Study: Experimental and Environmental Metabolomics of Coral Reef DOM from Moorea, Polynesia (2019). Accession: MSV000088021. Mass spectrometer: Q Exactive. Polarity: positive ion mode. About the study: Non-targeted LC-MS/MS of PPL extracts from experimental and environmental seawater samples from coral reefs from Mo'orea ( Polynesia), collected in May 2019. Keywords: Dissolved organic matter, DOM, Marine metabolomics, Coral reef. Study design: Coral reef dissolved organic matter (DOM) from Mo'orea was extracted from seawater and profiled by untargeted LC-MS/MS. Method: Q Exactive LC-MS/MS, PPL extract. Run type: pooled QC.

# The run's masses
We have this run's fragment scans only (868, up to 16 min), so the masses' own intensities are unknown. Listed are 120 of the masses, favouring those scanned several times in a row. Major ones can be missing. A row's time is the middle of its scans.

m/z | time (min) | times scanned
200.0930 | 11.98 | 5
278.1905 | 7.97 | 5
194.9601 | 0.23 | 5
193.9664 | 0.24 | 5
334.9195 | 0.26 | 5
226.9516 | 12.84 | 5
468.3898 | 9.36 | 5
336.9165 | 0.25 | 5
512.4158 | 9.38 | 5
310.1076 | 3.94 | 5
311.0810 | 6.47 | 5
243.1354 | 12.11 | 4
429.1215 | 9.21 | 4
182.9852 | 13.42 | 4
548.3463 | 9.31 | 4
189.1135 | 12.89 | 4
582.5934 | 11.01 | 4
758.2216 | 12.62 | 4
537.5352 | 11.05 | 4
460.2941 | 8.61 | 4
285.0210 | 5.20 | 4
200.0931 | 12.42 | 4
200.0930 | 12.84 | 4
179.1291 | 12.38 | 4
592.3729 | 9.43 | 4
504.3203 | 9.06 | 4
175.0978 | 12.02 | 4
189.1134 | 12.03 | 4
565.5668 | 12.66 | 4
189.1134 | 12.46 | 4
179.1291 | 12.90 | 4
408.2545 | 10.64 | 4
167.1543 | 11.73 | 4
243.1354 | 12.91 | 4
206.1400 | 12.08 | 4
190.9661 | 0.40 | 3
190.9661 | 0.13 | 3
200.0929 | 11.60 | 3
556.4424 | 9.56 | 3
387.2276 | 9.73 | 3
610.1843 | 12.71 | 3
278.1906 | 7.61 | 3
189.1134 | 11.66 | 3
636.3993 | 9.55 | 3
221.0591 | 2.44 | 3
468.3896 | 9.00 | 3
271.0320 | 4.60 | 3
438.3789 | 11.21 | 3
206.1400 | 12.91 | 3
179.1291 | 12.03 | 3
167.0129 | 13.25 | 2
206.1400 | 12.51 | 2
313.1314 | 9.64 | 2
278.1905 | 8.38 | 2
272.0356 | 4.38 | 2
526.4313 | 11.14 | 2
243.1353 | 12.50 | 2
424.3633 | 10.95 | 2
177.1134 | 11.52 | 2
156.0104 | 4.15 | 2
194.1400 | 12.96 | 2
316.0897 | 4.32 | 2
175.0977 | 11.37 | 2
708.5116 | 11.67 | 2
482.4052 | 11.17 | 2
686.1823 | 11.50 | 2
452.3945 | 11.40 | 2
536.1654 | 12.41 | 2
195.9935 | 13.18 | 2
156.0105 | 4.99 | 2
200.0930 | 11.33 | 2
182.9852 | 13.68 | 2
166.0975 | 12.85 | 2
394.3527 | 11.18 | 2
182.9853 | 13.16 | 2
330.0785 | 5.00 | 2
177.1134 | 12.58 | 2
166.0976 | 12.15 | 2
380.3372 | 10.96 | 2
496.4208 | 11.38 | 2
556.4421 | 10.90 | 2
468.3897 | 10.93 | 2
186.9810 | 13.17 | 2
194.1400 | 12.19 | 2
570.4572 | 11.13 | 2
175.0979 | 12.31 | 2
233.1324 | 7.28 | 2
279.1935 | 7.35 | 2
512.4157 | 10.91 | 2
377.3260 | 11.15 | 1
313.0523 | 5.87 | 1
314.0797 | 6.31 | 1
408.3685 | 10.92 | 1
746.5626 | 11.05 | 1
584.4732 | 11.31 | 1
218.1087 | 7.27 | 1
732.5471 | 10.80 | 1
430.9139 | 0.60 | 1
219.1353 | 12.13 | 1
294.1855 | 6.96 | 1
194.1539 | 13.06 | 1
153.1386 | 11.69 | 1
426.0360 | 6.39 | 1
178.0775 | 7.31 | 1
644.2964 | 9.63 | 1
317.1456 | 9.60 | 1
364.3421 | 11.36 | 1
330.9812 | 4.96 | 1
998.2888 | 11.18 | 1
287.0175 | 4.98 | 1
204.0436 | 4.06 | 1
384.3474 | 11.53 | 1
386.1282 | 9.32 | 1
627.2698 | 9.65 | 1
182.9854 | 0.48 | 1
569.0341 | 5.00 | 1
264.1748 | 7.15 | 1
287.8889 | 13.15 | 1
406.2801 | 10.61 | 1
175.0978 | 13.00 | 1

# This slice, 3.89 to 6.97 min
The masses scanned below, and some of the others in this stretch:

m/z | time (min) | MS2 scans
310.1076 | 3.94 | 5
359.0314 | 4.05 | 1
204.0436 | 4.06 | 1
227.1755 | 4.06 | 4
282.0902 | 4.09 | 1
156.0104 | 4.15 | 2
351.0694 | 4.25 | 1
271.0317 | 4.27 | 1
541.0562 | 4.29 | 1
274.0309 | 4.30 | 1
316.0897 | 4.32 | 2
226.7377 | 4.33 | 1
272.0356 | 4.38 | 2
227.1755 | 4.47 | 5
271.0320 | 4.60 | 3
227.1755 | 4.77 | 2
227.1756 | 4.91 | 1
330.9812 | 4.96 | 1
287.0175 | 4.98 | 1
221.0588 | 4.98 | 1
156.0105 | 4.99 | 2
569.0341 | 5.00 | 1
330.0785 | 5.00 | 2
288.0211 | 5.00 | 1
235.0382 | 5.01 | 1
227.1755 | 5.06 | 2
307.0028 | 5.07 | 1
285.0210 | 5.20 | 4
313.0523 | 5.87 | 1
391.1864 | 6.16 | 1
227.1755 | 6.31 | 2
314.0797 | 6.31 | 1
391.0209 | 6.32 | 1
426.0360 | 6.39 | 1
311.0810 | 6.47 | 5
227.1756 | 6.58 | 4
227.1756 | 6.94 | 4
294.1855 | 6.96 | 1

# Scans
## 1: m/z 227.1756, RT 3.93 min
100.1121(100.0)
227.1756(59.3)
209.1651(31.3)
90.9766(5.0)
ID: Composition C12H23N2O2+; not identified further. (p = 1.00).
Peaks: 100.1121: C6H14N+; 209.1651: C12H21N2O+ loss of H2O; 227.1756: C12H23N2O2+ precursor

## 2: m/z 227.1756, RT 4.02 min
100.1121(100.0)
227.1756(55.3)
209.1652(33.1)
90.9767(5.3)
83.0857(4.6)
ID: Composition C12H23N2O2+; not identified further. (p = 1.00).
Peaks: 83.0857: C6H11+; 100.1121: C6H14N+; 209.1652: C12H21N2O+ loss of H2O; 227.1756: C12H23N2O2+ precursor

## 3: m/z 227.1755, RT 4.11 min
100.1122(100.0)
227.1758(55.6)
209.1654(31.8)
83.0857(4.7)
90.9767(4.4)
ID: Composition C12H23N2O2+; not identified further. (p = 1.00).
Peaks: 83.0857: C6H11+; 100.1122: C6H14N+; 209.1654: C12H21N2O+ loss of H2O; 227.1758: C12H23N2O2+ precursor

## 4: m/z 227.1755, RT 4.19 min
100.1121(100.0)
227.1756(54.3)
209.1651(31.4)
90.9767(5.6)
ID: Composition C12H23N2O2+; not identified further. (p = 1.00).
Peaks: 100.1121: C6H14N+; 209.1651: C12H21N2O+ loss of H2O; 227.1756: C12H23N2O2+ precursor

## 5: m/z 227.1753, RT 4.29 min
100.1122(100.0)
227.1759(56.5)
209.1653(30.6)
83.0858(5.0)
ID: Composition C12H23N2O2+; not identified further. (p = 1.00).
Peaks: 83.0858: C6H11+; 100.1122: C6H14N+; 209.1653: C12H21N2O+ loss of H2O; 227.1759: C12H23N2O2+ precursor

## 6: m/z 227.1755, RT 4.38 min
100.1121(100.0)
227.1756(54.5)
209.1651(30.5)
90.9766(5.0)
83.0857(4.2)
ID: Composition C12H23N2O2+; not identified further. (p = 1.00).
Peaks: 83.0857: C6H11+; 100.1121: C6H14N+; 209.1651: C12H21N2O+ loss of H2O; 227.1756: C12H23N2O2+ precursor

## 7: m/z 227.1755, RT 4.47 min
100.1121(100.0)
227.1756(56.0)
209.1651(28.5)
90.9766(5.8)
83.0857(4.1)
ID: Composition C12H23N2O2+; not identified further. (p = 1.00).
Peaks: 83.0857: C6H11+; 100.1121: C6H14N+; 209.1651: C12H21N2O+ loss of H2O; 227.1756: C12H23N2O2+ precursor

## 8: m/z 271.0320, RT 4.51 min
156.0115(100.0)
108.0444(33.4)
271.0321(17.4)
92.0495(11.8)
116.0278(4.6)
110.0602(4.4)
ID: Level 2: sulfamethizole | C9H10N4O2S2 | [M+H]+ | Cc1nnc(NS(=O)(=O)c2ccc(N)cc2)s1. Compound class: Benzenoids / Benzene and substituted derivatives.
Peaks: 92.0495: C6H6N+; 108.0444: C6H6NO+; 110.0602: C6H8NO+; 116.0278: C3H6N3S+; 156.0115: C6H6NO2S+; 271.0321: C9H11N4O2S2+ precursor

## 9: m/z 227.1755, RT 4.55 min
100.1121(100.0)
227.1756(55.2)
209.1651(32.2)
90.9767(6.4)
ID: Composition C12H23N2O2+; not identified further. (p = 1.00).
Peaks: 100.1121: C6H14N+; 209.1651: C12H21N2O+ loss of H2O; 227.1756: C12H23N2O2+ precursor

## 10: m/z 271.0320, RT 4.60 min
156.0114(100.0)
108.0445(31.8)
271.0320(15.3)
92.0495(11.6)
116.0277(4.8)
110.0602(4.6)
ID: sulfamethizole, C9H10N4O2S2, [M+H]+, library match (level 2). SMILES Cc1nnc(NS(=O)(=O)c2ccc(N)cc2)s1. Compound class: Benzenoids > Benzene and substituted derivatives.
Peaks: 92.0495: C6H6N+; 108.0445: C6H6NO+; 110.0602: C6H8NO+; 116.0277: C3H6N3S+; 156.0114: C6H6NO2S+; 271.0320: C9H11N4O2S2+ precursor

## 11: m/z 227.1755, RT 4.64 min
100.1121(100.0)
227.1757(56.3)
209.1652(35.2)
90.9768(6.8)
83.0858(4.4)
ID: Composition C12H23N2O2+; not identified further. (p = 1.00).
Peaks: 83.0858: C6H11+; 100.1121: C6H14N+; 209.1652: C12H21N2O+ loss of H2O; 227.1757: C12H23N2O2+ precursor

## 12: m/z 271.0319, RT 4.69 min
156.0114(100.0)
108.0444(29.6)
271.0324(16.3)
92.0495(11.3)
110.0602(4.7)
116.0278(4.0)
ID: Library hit: sulfamethizole; C9H10N4O2S2; [M+H]+; c1(S(=O)(=O)Nc2nnc(C)s2)ccc(N)cc1. Belongs to Benzenoids / Benzene and substituted derivatives.
Peaks: 92.0495: C6H6N+; 108.0444: C6H6NO+; 110.0602: C6H8NO+; 116.0278: C3H6N3S+; 156.0114: C6H6NO2S+; 271.0324: C9H11N4O2S2+ precursor

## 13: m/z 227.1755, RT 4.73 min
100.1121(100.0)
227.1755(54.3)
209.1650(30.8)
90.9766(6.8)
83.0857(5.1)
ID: Composition C12H23N2O2+; not identified further. (p = 1.00).
Peaks: 83.0857: C6H11+; 100.1121: C6H14N+; 209.1650: C12H21N2O+ loss of H2O; 227.1755: C12H23N2O2+ precursor

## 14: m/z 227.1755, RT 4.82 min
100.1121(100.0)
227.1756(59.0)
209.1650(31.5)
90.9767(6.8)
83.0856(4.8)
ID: Composition C12H23N2O2+; not identified further. (p = 1.00).
Peaks: 83.0856: C6H11+; 100.1121: C6H14N+; 209.1650: C12H21N2O+ loss of H2O; 227.1756: C12H23N2O2+ precursor

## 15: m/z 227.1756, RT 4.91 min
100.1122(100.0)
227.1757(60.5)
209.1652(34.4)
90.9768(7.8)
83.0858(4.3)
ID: Composition C12H23N2O2+; not identified further. (p = 1.00).
Peaks: 83.0858: C6H11+; 100.1122: C6H14N+; 209.1652: C12H21N2O+ loss of H2O; 227.1757: C12H23N2O2+ precursor

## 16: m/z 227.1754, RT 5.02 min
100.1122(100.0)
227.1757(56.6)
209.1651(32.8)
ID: Composition C12H23N2O2+; not identified further. (p = 1.00).
Peaks: 100.1122: C6H14N+; 209.1651: C12H21N2O+ loss of H2O; 227.1757: C12H23N2O2+ precursor

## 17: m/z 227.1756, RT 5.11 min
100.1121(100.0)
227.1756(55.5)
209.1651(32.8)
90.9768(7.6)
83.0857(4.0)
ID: Composition C12H23N2O2+; not identified further. (p = 1.00).
Peaks: 83.0857: C6H11+; 100.1121: C6H14N+; 209.1651: C12H21N2O+ loss of H2O; 227.1756: C12H23N2O2+ precursor

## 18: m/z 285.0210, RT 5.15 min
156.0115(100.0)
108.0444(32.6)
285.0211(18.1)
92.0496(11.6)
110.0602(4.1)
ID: Sulfachloropyridazine, C10H9ClN4O2S, [M+H]+, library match (level 2). SMILES Nc1ccc(S(=O)(=O)Nc2ccc(Cl)nn2)cc1. (Benzenoids / Benzene and substituted derivatives).
Peaks: 92.0496: C6H6N+; 108.0444: C6H6NO+; 110.0602: C6H8NO+; 156.0115: C6H6NO2S+; 285.0211: C10H10ClN4O2S+ precursor

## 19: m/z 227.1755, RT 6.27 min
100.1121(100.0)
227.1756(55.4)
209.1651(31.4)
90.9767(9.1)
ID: Composition C12H23N2O2+; not identified further. (p = 1.00).
Peaks: 100.1121: C6H14N+; 209.1651: C12H21N2O+ loss of H2O; 227.1756: C12H23N2O2+ precursor

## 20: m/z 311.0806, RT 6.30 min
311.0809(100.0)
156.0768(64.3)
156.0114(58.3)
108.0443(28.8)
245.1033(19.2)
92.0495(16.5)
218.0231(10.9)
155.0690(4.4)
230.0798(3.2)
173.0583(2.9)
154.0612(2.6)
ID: [M+H]+, C12H14N4O4S, COc1cc(NS(=O)(=O)c2ccc(N)cc2)nc(OC)n1, Sulfadimethoxine [level 2]. Class: Benzene and substituted derivatives.
Peaks: 92.0495: C6H6N+; 108.0443: C6H6NO+; 154.0612: C6H8N3O2+; 156.0114: C6H6NO2S+; 156.0768: C6H10N3O2+; 218.0231: C6H8N3O4S+ loss of C6H7N; 245.1033: C12H13N4O2+ loss of H2O2S; 311.0809: C12H15N4O4S+ precursor

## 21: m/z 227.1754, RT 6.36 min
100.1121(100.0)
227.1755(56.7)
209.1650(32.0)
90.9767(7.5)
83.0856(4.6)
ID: Composition C12H23N2O2+; not identified further. (p = 1.00).
Peaks: 83.0856: C6H11+; 100.1121: C6H14N+; 209.1650: C12H21N2O+ loss of H2O; 227.1755: C12H23N2O2+ precursor

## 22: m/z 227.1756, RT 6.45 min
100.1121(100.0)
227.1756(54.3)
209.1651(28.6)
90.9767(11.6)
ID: Composition C12H23N2O2+; not identified further. (p = 1.00).
Peaks: 100.1121: C6H14N+; 209.1651: C12H21N2O+ loss of H2O; 227.1756: C12H23N2O2+ precursor

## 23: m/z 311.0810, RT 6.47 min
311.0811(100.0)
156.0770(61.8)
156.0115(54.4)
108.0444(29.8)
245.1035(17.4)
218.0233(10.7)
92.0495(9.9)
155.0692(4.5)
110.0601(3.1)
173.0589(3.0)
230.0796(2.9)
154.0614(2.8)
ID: Neutral formula C12H14N4O4S ([M+H]+); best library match Sulfadimethoxine, SMILES COc1cc(NS(=O)(=O)c2ccc(N)cc2)nc(OC)n1. Class: Benzenoids / Benzene and substituted derivatives.
Peaks: 92.0495: C6H6N+; 108.0444: C6H6NO+; 110.0601: C6H8NO+; 154.0614: C6H8N3O2+; 156.0115: C6H6NO2S+; 156.0770: C6H10N3O2+; 218.0233: C6H8N3O4S+ loss of C6H7N; 245.1035: C12H13N4O2+ loss of H2O2S; 311.0811: C12H15N4O4S+ precursor

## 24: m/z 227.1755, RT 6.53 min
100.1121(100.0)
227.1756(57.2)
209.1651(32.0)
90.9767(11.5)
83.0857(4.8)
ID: Composition C12H23N2O2+; not identified further. (p = 1.00).
Peaks: 83.0857: C6H11+; 100.1121: C6H14N+; 209.1651: C12H21N2O+ loss of H2O; 227.1756: C12H23N2O2+ precursor

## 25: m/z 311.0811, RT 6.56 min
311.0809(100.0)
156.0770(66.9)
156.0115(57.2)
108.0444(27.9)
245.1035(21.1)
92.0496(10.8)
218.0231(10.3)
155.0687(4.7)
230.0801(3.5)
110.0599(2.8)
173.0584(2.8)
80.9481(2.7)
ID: Level 2: Sulfadimethoxine | C12H14N4O4S | [M+H]+ | COc1cc(NS(=O)(=O)c2ccc(N)cc2)nc(OC)n1. Compound class: Benzenoids > Benzene and substituted derivatives.
Peaks: 92.0496: C6H6N+; 108.0444: C6H6NO+; 110.0599: C6H8NO+; 156.0115: C6H6NO2S+; 156.0770: C6H10N3O2+; 218.0231: C6H8N3O4S+ loss of C6H7N; 245.1035: C12H13N4O2+ loss of H2O2S; 311.0809: C12H15N4O4S+ precursor

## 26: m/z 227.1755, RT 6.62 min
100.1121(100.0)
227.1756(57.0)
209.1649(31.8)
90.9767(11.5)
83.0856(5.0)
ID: Composition C12H23N2O2+; not identified further. (p = 1.00).
Peaks: 83.0856: C6H11+; 100.1121: C6H14N+; 209.1649: C12H21N2O+ loss of H2O; 227.1756: C12H23N2O2+ precursor

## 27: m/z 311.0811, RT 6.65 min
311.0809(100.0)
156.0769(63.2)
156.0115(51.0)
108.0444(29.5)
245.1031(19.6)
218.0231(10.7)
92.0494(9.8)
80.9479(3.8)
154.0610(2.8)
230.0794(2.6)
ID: Sulfadimethoxine, C12H14N4O4S, [M+H]+, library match (level 2). SMILES COc1cc(NS(=O)(=O)c2ccc(N)cc2)nc(OC)n1. Compound class: Benzene and substituted derivatives.
Peaks: 92.0494: C6H6N+; 108.0444: C6H6NO+; 154.0610: C6H8N3O2+; 156.0115: C6H6NO2S+; 156.0769: C6H10N3O2+; 218.0231: C6H8N3O4S+ loss of C6H7N; 245.1031: C12H13N4O2+ loss of H2O2S; 311.0809: C12H15N4O4S+ precursor

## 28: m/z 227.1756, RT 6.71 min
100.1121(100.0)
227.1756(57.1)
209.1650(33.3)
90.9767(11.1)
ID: Composition C12H23N2O2+; not identified further. (p = 1.00).
Peaks: 100.1121: C6H14N+; 209.1650: C12H21N2O+ loss of H2O; 227.1756: C12H23N2O2+ precursor

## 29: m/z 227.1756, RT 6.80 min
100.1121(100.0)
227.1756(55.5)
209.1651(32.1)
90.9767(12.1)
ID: Composition C12H23N2O2+; not identified further. (p = 1.00).
Peaks: 100.1121: C6H14N+; 209.1651: C12H21N2O+ loss of H2O; 227.1756: C12H23N2O2+ precursor

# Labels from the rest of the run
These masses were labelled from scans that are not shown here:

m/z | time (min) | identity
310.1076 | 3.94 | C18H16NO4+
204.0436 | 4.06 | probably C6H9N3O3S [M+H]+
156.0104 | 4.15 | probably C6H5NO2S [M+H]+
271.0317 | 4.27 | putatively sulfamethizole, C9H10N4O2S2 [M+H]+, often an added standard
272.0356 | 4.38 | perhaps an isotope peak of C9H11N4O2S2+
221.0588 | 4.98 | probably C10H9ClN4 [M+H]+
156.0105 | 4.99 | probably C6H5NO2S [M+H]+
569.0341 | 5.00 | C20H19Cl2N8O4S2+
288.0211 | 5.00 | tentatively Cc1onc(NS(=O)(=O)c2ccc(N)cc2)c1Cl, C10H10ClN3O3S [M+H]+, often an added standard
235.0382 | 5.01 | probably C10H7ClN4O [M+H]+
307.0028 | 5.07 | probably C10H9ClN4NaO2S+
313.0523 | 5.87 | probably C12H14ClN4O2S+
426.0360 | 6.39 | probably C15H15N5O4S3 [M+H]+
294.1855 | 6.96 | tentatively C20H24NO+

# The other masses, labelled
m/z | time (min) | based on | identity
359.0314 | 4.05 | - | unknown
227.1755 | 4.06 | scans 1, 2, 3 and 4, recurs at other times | C12H23N2O2+ (perhaps background, or a peak's tail)
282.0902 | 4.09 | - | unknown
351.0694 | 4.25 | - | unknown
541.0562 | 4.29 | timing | probably [2M+H]+ of the molecule that gives 271.0317 (putatively sulfamethizole), often an added standard
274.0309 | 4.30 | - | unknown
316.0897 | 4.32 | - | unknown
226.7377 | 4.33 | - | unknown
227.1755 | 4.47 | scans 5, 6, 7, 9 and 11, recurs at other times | C12H23N2O2+ (perhaps background, or a peak's tail)
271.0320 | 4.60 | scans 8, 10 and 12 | putatively sulfamethizole, C9H10N4O2S2 [M+H]+, often an added standard
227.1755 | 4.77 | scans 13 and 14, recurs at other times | C12H23N2O2+ (perhaps background, or a peak's tail)
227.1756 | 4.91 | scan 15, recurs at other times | C12H23N2O2+ (perhaps background, or a peak's tail)
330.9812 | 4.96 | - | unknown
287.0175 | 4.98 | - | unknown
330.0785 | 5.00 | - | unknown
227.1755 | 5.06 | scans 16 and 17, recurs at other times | C12H23N2O2+ (perhaps background, or a peak's tail)
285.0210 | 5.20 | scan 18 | putatively Sulfachloropyridazine, C10H9ClN4O2S [M+H]+, often an added standard
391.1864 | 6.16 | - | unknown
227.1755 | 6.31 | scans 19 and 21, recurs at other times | C12H23N2O2+ (perhaps background, or a peak's tail)
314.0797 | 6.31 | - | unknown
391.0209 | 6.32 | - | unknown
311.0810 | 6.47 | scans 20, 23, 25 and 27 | putatively Sulfadimethoxine, C12H14N4O4S [M+H]+, often an added standard
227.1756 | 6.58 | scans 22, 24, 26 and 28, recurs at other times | C12H23N2O2+ (perhaps background, or a peak's tail)
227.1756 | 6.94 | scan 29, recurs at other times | C12H23N2O2+ (perhaps background, or a peak's tail)

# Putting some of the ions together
- At 4.27 min, 2 masses probably come from one molecule, putatively sulfamethizole (C9H10N4O2S2), often an added standard: 271.0317 [M+H]+ and 541.0562 [2M+H]+.